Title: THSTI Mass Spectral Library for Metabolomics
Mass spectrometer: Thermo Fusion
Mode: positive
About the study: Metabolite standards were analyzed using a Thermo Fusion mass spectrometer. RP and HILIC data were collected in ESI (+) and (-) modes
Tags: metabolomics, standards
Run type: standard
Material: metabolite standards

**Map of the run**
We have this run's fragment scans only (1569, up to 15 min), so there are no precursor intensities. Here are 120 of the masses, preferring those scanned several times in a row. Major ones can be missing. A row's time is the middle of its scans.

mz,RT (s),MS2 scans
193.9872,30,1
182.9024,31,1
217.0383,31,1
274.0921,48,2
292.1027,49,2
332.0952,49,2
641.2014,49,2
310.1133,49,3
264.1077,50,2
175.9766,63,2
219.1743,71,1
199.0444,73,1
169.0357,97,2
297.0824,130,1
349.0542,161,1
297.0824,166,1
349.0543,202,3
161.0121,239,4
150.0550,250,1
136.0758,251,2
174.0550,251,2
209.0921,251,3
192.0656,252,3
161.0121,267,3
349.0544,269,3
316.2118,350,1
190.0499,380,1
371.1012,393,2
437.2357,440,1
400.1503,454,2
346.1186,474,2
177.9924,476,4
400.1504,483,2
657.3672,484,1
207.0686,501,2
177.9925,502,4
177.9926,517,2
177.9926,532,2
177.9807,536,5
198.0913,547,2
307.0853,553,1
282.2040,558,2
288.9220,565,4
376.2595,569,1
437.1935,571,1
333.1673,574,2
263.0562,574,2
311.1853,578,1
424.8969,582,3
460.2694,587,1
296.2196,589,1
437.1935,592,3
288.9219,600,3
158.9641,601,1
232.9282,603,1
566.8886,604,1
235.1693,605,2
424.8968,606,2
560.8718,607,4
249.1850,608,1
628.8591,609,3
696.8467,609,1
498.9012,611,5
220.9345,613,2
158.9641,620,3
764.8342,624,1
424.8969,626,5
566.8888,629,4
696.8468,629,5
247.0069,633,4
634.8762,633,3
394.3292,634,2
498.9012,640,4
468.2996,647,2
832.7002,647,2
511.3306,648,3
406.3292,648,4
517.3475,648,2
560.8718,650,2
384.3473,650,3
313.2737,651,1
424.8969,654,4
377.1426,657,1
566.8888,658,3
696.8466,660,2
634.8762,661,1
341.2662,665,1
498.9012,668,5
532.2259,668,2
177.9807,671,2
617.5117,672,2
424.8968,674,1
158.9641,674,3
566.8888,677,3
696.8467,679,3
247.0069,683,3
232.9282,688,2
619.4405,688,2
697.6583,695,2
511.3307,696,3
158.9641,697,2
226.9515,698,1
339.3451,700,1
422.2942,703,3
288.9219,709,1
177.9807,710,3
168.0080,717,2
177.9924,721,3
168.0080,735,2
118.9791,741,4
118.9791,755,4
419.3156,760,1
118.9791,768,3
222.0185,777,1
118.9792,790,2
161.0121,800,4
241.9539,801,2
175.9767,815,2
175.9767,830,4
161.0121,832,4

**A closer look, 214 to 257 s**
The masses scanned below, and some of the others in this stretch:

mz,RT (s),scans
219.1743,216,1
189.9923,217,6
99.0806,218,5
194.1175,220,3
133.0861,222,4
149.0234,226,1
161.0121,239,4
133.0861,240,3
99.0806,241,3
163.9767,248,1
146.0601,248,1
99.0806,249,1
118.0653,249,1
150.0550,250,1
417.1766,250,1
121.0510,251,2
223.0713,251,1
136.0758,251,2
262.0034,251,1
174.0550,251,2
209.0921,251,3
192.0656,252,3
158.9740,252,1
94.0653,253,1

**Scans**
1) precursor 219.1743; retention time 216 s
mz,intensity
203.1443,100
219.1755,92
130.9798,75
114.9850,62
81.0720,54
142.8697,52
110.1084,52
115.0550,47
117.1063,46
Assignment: Ion formula probably C15H23O+.

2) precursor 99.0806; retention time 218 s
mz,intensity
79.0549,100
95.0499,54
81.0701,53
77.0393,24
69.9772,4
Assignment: C6H11O+; most likely C6H10O as [M+H]+. No structure assigned.

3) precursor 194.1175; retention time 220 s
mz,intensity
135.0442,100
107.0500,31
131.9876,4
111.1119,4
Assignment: Composition C11H16NO2+; not identified further. Estimated probability 0.98.
Fragment ions:
107.0500 C7H7O+ loss of C4H9NO
135.0442 C8H7O2+ loss of C3H9N

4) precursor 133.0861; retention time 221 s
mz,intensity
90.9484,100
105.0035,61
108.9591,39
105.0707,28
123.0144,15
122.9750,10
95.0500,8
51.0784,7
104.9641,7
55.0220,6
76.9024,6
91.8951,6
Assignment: C6H13O3+; most likely C6H12O3 as [M+H]+. No structure assigned. Much of the strong signal is not assigned to this ion.

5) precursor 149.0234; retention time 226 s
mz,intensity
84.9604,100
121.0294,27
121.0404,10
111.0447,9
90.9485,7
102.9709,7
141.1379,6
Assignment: Likely inorganic or metal-containing ion. Estimated probability 0.80.

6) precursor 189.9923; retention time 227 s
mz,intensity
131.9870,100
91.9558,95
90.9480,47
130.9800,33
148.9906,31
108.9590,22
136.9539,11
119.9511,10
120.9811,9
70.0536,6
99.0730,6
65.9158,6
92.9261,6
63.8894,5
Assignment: Likely inorganic or metal-containing ion. Estimated probability 0.80.

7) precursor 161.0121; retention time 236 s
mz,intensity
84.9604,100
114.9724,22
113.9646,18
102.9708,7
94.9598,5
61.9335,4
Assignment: Likely inorganic or metal-containing ion. Estimated probability 0.80.

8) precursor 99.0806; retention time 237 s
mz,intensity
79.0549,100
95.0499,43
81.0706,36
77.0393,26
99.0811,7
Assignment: C6H11O+; most likely C6H10O as [M+H]+. No structure assigned.

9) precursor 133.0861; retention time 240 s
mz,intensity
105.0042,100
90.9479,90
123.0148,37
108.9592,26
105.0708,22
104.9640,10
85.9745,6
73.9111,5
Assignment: Ion formula probably C6H13O3+. Much of the strong signal is not assigned to this ion.

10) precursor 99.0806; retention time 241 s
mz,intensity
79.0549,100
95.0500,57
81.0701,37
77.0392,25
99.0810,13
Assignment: C6H11O+; most likely C6H10O as [M+H]+. No structure assigned.

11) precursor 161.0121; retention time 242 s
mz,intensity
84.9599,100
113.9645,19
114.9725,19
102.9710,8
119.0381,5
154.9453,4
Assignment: Likely inorganic or metal-containing ion. Estimated probability 0.80.

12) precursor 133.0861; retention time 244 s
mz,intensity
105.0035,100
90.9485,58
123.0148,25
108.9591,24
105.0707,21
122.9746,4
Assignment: Ion formula probably C6H13O3+. Much of the strong signal is not assigned to this ion.

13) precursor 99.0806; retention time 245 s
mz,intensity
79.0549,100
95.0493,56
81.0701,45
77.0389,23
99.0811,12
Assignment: C6H11O+; most likely C6H10O as [M+H]+. No structure assigned.

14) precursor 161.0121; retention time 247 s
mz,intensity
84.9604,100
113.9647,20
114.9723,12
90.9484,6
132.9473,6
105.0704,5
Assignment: Likely inorganic or metal-containing ion. Estimated probability 0.80.

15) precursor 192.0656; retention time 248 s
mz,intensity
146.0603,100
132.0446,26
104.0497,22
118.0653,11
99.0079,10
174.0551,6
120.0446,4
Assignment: Composition C10H10NO3+; not identified further. Estimated probability 1.00.
Fragment ions:
99.0079 C4H3O3+ loss of C6H7N
104.0497 C7H6N+ loss of C3H4O3
118.0653 C8H8N+ loss of C2H2O3
120.0446 C7H6NO+ loss of C3H4O2
132.0446 C8H6NO+ loss of C2H4O2
146.0603 C9H8NO+ loss of CH2O2
174.0551 C10H8NO2+ loss of H2O

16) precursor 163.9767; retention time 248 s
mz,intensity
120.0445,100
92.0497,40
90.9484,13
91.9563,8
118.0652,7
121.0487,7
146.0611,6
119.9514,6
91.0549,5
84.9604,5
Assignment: Likely inorganic or metal-containing ion. This scan alone may not settle the call. Estimated probability 0.78.

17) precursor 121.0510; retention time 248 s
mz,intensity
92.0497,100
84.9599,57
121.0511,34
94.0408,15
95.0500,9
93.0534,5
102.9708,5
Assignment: Ion formula probably C5H5N4+. The call may need more than this one scan. Much of the strong signal is not assigned to this ion.

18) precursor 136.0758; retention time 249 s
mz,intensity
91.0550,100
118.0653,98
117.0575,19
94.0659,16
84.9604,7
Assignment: Composition C8H10NO+; not identified further. Estimated probability 1.00. Class: Organooxygen compounds. Possibly formed in the source.
Fragment ions:
91.0550 C7H7+ loss of CH3NO
94.0659 C6H8N+ loss of C2H2O
117.0575 C8H7N+•
118.0653 C8H8N+ loss of H2O

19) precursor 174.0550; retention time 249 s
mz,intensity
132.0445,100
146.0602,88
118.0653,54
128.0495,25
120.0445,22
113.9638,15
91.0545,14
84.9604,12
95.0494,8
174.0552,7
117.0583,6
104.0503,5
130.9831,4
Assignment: Composition C10H8NO2+; not identified further. Possibly formed in the source. Estimated probability 1.00.
Fragment ions:
91.0545 C7H7+ loss of C3HNO2
104.0503 C7H6N+ loss of C3H2O2
118.0653 C8H8N+ loss of C2O2
120.0445 C7H6NO+ loss of C3H2O
128.0495 C9H6N+ loss of CH2O2
132.0445 C8H6NO+ loss of C2H2O
146.0602 C9H8NO+ loss of CO
174.0552 C10H8NO2+ precursor

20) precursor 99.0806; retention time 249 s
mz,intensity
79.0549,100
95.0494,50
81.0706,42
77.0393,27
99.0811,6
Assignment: C6H11O+; most likely C6H10O as [M+H]+. No structure assigned.

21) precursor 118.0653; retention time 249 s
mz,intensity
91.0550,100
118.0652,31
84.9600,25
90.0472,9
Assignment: Composition C8H8N+; not identified further. Estimated probability 1.00.
Fragment ions:
91.0550 C7H7+ loss of HCN
118.0652 C8H8N+ precursor

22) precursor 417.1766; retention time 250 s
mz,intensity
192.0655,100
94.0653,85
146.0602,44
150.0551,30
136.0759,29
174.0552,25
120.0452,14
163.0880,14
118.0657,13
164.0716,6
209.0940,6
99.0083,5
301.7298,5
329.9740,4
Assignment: Composition C20H25N4O6+; not identified further. Estimated probability 1.00. Class: Organooxygen compounds.
Fragment ions:
94.0653 C6H8N+
99.0083 C4H3O3+
118.0657 C8H8N+
120.0452 C7H6NO+
136.0759 C8H10NO+
146.0602 C9H8NO+
150.0551 C8H8NO2+
164.0716 C9H10NO2+
174.0552 C10H8NO2+
192.0655 C10H10NO3+

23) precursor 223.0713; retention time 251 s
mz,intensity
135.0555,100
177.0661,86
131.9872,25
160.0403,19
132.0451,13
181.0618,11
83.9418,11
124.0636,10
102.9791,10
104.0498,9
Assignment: C10H11N2O4+; most likely C10H10N2O4 as [M+H]+. No structure assigned. Estimated probability 0.85.
Fragment ions:
104.0498 C7H6N+
124.0636 C6H8N2O+•
132.0451 C8H6NO+ loss of C2H5NO3
135.0555 C7H7N2O+ loss of C3H4O3
160.0403 C9H6NO2+ loss of CH5NO2
177.0661 C9H9N2O2+ loss of CH2O2
181.0618 C8H9N2O3+ loss of C2H2O

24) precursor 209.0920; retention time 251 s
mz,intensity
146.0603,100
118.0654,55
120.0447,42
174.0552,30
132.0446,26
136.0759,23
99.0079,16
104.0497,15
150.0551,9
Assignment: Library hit: Kynurenine; C10H12N2O3; [M+H]+; Nc1ccccc1C(=O)CC(N)C(=O)O. Belongs to Organic oxygen compounds / Organooxygen compounds.
Fragment ions:
99.0079 C4H3O3+
104.0497 C7H6N+
118.0654 C8H8N+ loss of C2H5NO3
120.0447 C7H6NO+ loss of C3H7NO2
132.0446 C8H6NO+ loss of C2H7NO2
136.0759 C8H10NO+ loss of C2H3NO2
146.0603 C9H8NO+ loss of CH5NO2
150.0551 C8H8NO2+ loss of C2H5NO
174.0552 C10H8NO2+ loss of H2O + NH3

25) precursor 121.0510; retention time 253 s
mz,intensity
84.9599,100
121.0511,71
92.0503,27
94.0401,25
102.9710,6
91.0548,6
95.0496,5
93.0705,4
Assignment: Composition C5H5N4+; not identified further. Much of the strong signal is not assigned to this ion.

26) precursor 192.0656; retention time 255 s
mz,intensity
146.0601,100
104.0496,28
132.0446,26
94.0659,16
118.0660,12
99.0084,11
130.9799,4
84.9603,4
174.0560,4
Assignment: C10H10NO3+; most likely C10H9NO3 as [M+H]+. No structure assigned. Estimated probability 0.84.
Fragment ions:
94.0659 C6H8N+ loss of C4H2O3
99.0084 C4H3O3+ loss of C6H7N
104.0496 C7H6N+ loss of C3H4O3
118.0660 C8H8N+ loss of C2H2O3
132.0446 C8H6NO+ loss of C2H4O2
146.0601 C9H8NO+ loss of CH2O2
174.0560 C10H8NO2+ loss of H2O

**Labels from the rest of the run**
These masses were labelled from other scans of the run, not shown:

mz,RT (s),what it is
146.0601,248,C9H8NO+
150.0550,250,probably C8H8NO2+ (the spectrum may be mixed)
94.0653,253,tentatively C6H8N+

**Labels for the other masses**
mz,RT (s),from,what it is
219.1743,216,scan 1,tentatively C15H23O+
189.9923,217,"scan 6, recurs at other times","probably an inorganic or metal-containing ion (perhaps background, or a peak's tail)"
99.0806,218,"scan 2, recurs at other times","probably C6H10O [M+H]+ (perhaps background, or a peak's tail)"
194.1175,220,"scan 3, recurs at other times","C11H16NO2+ (perhaps background, or a peak's tail)"
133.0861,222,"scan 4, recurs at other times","probably C6H12O3 [M+H]+ (the spectrum may be mixed) (perhaps background, or a peak's tail)"
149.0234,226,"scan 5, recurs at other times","probably an inorganic or metal-containing ion (perhaps background, or a peak's tail)"
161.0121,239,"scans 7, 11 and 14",probably an inorganic or metal-containing ion
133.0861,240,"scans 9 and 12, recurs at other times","tentatively C6H13O3+ (the spectrum may be mixed) (perhaps background, or a peak's tail)"
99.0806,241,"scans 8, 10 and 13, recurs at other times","probably C6H10O [M+H]+ (perhaps background, or a peak's tail)"
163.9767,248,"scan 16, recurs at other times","probably an inorganic or metal-containing ion (perhaps background, or a peak's tail)"
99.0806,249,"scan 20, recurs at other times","probably C6H10O [M+H]+ (perhaps background, or a peak's tail)"
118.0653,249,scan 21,C8H8N+
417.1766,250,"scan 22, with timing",probably [2M+H]+ of the molecule that gives 209.0921 (putatively Kynurenine)
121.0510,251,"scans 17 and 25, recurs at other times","tentatively C5H5N4+ (the spectrum may be mixed) (perhaps background, or a peak's tail)"
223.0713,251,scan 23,probably C10H10N2O4 [M+H]+
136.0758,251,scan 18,C8H10NO+
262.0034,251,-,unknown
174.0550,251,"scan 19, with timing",probably [M+H-H2O]+ of the molecule that gives 192.0656 (C10H9NO3)
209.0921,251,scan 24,"putatively Kynurenine, C10H12N2O3 [M+H]+"
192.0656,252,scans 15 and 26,probably C10H9NO3 [M+H]+
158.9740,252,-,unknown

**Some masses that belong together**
- At 251 s, 2 masses probably come from one molecule, putatively Kynurenine (C10H12N2O3): 209.0921 [M+H]+ and 417.1766 [2M+H]+.
- At 252 s, 2 masses probably come from one molecule, C10H9NO3: 192.0656 [M+H]+ and 174.0550 [M+H-H2O]+.